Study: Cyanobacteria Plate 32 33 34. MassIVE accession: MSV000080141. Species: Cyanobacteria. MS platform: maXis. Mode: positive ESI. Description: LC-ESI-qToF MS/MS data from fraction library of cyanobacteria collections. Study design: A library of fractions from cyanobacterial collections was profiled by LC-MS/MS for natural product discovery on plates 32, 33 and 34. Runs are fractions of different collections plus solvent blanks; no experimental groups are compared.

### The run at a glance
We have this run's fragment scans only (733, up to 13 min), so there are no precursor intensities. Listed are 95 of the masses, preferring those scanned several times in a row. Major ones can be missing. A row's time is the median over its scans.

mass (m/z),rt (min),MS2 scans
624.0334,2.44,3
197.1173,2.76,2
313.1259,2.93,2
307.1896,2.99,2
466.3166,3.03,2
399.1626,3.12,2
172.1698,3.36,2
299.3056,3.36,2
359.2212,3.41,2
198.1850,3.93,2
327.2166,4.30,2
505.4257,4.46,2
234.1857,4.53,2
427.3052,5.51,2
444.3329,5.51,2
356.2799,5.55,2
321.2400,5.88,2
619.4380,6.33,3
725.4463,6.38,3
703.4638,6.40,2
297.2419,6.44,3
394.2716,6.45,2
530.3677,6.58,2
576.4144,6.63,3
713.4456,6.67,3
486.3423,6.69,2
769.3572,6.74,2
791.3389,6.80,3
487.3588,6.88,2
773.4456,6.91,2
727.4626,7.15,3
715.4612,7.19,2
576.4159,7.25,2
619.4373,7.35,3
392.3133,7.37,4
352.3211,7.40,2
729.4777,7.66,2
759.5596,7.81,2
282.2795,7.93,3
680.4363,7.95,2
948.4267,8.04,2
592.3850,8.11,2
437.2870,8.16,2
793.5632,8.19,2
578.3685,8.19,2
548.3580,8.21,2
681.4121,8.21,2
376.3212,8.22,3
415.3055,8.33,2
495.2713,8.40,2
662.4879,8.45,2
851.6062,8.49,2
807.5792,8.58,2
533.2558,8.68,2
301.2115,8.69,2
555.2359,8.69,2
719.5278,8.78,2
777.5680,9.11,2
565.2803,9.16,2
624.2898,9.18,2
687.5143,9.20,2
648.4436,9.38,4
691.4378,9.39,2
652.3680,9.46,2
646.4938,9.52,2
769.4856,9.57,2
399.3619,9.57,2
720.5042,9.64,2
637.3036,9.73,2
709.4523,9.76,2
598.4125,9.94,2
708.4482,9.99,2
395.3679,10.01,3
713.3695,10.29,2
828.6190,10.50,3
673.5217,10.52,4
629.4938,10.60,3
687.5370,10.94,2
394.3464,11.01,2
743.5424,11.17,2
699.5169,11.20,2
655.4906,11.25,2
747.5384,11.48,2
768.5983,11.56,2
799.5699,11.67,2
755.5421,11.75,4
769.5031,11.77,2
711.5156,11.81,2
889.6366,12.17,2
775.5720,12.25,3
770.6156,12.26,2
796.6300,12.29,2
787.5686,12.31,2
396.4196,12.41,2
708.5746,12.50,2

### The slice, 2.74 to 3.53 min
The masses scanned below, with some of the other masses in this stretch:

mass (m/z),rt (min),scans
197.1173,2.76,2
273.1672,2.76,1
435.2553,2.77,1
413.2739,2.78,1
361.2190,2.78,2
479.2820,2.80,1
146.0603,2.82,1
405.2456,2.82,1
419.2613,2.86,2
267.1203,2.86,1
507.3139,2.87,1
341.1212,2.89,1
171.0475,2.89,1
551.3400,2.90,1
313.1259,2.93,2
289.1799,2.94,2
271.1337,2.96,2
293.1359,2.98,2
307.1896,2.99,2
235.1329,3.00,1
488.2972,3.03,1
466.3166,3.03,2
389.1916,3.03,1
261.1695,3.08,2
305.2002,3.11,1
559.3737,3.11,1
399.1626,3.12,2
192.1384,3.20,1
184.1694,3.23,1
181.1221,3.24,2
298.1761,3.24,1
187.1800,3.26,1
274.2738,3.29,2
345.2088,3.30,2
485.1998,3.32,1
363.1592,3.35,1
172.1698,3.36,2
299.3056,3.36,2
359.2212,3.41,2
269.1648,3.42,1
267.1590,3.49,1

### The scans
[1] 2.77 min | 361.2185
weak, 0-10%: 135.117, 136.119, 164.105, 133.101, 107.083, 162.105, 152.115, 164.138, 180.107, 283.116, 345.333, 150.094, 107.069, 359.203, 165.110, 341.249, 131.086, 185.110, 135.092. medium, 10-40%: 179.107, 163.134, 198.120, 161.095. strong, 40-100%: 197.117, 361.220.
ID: Small ions: 135.117 C10H15+, 133.101 C10H13+. Formula: undetermined. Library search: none.

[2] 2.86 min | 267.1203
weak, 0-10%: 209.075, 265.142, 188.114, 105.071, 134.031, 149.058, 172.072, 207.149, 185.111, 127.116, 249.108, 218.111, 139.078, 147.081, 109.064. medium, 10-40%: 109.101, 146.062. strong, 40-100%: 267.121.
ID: Best ion formula, uncertain: C12H20NaO5+. This scan alone may not settle the call.

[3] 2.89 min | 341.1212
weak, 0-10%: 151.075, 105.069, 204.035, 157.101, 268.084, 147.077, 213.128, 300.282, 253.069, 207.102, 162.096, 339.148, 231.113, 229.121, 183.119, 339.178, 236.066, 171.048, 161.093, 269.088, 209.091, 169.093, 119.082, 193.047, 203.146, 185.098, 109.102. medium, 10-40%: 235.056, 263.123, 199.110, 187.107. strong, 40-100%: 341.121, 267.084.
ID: Small ions: 157.101 C12H13+, 105.069 C8H9+. Formula: undetermined. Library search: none.

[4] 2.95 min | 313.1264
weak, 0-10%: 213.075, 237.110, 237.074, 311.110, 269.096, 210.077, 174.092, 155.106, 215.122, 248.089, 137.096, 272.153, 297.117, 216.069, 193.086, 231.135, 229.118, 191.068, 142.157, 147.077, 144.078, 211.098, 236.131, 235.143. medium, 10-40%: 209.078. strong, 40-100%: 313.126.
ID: Best ion formula, uncertain: C13H22NaO7+. Confidence 0.57.
Peak formulas, by exact mass: m/z 137.096 C9H13O+ | m/z 147.077 C8H12NaO+ | m/z 155.106 C9H15O2+ | m/z 191.068 C9H12NaO3+ | m/z 193.086 C11H13O3+ | m/z 209.078 C9H14NaO4+ | m/z 213.075 C10H13O5+ | m/z 237.110 C11H18NaO4+ | m/z 313.126 C13H22NaO7+ precursor
Candidates for C13H22O7 [M+Na]+, with the chance of each: COC(=O)CC(C)OC(=O)CC(C)OC(=O)CC(C)O 33% | none of these 67%

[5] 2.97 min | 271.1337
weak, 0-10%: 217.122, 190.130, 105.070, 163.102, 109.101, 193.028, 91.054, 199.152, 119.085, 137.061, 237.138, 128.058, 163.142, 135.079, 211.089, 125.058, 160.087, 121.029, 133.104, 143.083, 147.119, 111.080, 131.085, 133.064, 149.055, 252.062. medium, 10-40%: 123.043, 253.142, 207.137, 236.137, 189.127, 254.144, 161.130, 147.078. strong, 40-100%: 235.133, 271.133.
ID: Best ion formula, uncertain: C17H19O3+.

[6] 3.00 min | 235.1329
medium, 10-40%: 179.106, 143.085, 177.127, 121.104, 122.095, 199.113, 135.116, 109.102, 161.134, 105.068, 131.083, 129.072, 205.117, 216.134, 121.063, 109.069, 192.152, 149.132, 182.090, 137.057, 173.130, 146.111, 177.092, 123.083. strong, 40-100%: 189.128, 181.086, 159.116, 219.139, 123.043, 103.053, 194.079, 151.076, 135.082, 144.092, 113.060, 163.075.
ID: C14H19O3+; most likely C14H18O3 as [M+H]+. No structure assigned.

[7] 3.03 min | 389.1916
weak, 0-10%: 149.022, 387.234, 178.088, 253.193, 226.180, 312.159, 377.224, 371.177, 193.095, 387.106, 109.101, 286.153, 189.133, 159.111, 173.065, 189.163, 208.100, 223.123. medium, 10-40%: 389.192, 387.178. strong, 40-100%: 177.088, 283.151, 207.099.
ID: Best ion formula, uncertain: C20H30NaO6+. This scan alone may not settle the call. Confidence 0.73.
Peak formulas, by exact mass: m/z 109.101 C8H13+ | m/z 149.022 C6H6NaO3+ | m/z 177.088 C9H14NaO2+ | m/z 189.163 C14H21+ | m/z 207.099 C10H16NaO3+ | m/z 283.151 C13H24NaO5+ | m/z 389.192 C20H30NaO6+ precursor

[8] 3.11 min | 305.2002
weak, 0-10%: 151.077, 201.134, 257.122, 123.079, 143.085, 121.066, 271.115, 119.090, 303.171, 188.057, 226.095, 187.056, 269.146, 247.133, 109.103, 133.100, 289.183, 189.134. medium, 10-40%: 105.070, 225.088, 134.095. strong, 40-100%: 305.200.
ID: Composition C21H25N2+; not identified further. This scan alone may not settle the call.

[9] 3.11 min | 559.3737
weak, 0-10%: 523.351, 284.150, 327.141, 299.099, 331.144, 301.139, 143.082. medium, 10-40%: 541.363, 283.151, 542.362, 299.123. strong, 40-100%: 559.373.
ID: Losses from the precursor: H2O to 541.363, 2 H2O to 523.351. Formula: undetermined. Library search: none.

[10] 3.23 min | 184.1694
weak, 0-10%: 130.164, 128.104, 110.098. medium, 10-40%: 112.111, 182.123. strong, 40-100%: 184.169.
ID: Composition C11H22NO+; not identified further. This scan alone may not settle the call.

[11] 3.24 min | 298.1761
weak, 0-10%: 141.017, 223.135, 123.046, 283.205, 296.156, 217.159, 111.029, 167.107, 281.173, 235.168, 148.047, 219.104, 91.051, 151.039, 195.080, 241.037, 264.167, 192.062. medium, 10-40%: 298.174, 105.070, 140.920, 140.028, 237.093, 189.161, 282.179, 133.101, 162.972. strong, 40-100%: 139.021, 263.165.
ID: Small ions: 133.101 C10H13+, 105.070 C8H9+. Formula: undetermined. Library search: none.

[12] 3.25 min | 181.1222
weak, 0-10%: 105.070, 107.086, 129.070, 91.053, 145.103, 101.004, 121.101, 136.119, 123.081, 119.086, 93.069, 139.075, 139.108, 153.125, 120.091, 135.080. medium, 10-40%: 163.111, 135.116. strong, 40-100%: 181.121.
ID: Likely Dihydroactinidiolide, CC1(C)CCCC2(C)OC(=O)C=C12 (C11H16O2, [M+H]+). Confidence 0.80. Likely class: Benzofurans.
Peak formulas, by exact mass: m/z 91.053 C7H7+ | m/z 105.070 C8H9+ | m/z 107.086 C8H11+ | m/z 119.086 C9H11+ | m/z 121.101 C9H13+ | m/z 123.081 C8H11O+ | m/z 129.070 C10H9+ | m/z 135.080 C9H11O+ | m/z 135.116 C10H15+ | m/z 139.075 C8H11O2+ | m/z 163.111 C11H15O+ | m/z 181.121 C11H17O2+ precursor
Candidates for C11H16O2 [M+H]+, with the chance of each: Dihydroactinidiolide, CC1(C)CCCC2(C)OC(=O)C=C12 80% | none of these 20%

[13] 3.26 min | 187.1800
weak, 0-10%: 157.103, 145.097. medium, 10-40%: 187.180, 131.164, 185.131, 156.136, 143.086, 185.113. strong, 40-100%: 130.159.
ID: Best ion formula, uncertain: C10H23N2O+. This spectrum alone may not be enough to confirm it. Confidence 0.82.
Peak formulas, by exact mass: m/z 130.159 C8H20N+ | m/z 187.180 C10H23N2O+ precursor
Candidates for C10H22N2O [M+H]+, with the chance of each: 1,1-dibutyl-3-methylurea, CCCCN(CCCC)C(=O)NC 10% | none of these 90%

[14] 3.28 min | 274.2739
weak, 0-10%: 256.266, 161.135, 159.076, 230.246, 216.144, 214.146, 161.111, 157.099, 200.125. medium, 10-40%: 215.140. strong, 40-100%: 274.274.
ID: Best ion formula, uncertain: C16H36NO2+.

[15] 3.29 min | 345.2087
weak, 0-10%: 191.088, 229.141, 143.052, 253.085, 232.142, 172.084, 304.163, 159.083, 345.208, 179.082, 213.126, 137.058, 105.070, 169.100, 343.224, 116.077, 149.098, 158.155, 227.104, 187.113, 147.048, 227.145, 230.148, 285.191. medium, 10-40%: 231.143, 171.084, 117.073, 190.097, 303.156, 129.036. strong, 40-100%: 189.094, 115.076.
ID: Small ions: 115.076 C6H11O2+. Ranked ion formulas (unconfirmed): C18H33O4S+, score 0.10. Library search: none.

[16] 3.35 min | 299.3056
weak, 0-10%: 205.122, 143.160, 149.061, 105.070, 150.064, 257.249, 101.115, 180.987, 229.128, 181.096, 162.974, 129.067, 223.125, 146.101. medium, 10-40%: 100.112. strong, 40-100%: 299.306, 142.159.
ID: Small ions: 142.159 C9H20N+, 100.112 C6H14N+. Ranked ion formulas (unconfirmed): C18H39N2O+, score 0.26. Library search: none.

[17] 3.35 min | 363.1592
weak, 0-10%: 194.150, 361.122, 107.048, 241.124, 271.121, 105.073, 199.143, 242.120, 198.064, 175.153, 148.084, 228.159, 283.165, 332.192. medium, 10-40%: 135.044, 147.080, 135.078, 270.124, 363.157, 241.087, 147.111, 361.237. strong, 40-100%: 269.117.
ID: C23H23O4+; most likely C23H22O4 as [M+H]+. No structure assigned. Confidence 0.79.
Peak formulas, by exact mass: m/z 107.048 C7H7O+ | m/z 135.044 C8H7O2+ | m/z 147.080 C10H11O+ | m/z 269.117 C17H17O3+ | m/z 270.124 C17H18O3+• | m/z 363.157 C23H23O4+ precursor
Candidates for C23H22O4 [M+H]+, with the chance of each: phenyl 5-[2-(4-hydroxyphenyl)propan-2-yl]-2-methoxybenzoate, COc1ccc(C(C)(C)c2ccc(O)cc2)cc1C(=O)Oc1ccccc1 34% | none of these 66%

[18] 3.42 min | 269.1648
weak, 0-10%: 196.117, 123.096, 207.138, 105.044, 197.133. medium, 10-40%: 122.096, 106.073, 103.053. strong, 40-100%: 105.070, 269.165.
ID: [M+H]+ of C17H20N2O; best candidate, uncertain: 1,3-Diphenethylurea, O=C(NCCc1ccccc1)NCCc1ccccc1. Confidence 0.59. Likely class: Benzene and substituted derivatives.
Peak formulas, by exact mass: m/z 105.070 C8H9+ | m/z 122.096 C8H12N+ | m/z 269.165 C17H21N2O+ precursor
Candidates for C17H20N2O [M+H]+, with the chance of each: 1,3-Diphenethylurea, O=C(NCCc1ccccc1)NCCc1ccccc1 59% | none of these 41%

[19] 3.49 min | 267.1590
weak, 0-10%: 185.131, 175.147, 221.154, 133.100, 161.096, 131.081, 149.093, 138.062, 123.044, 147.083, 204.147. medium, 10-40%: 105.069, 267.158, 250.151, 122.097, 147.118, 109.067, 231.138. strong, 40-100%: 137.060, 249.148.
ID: C15H23O4+; most likely C15H22O4 as [M+H]+. No structure assigned. Confidence 0.74.
Peak formulas, by exact mass: m/z 105.069 C8H9+ | m/z 123.044 C7H7O2+ | m/z 137.060 C8H9O2+ | m/z 147.118 C11H15+ | m/z 161.096 C11H13O+ | m/z 175.147 C13H19+ | m/z 221.154 C14H21O2+ | m/z 231.138 C15H19O2+ | m/z 249.148 C15H21O3+ | m/z 267.158 C15H23O4+ precursor

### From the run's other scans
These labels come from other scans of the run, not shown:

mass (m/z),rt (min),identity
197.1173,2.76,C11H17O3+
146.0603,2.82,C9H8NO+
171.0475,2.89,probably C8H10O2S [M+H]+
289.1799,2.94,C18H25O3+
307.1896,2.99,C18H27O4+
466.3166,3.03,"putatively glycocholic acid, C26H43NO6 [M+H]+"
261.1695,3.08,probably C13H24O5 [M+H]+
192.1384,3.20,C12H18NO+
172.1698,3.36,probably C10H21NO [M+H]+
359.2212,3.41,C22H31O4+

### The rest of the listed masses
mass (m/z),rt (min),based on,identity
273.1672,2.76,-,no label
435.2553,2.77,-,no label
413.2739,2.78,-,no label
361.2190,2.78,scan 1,no label
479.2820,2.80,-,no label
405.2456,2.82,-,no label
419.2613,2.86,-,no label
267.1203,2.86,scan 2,tentatively C12H20NaO5+
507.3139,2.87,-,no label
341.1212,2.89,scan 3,no label
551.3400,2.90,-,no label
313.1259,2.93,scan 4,tentatively C13H22NaO7+
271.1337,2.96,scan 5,tentatively C17H19O3+
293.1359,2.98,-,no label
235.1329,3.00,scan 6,probably C14H18O3 [M+H]+
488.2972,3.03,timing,probably [M+Na]+ of the molecule that gives 466.3166 (putatively glycocholic acid)
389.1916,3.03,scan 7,tentatively C20H30NaO6+
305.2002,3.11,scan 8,probably C21H25N2+
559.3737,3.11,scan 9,no label
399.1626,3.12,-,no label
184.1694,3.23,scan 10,probably C11H22NO+
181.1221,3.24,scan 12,"likely Dihydroactinidiolide, C11H16O2 [M+H]+"
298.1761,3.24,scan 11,no label
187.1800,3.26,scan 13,tentatively C10H23N2O+
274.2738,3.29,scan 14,tentatively C16H36NO2+
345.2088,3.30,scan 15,no label
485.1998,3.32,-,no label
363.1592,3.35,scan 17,probably C23H22O4 [M+H]+
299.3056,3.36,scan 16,no label
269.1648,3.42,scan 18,"tentatively 1,3-Diphenethylurea, C17H20N2O [M+H]+"
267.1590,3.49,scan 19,probably C15H22O4 [M+H]+

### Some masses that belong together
- At 3.03 min, 2 masses probably come from one molecule, putatively glycocholic acid (C26H43NO6): 466.3166 [M+H]+ and 488.2972 [M+Na]+.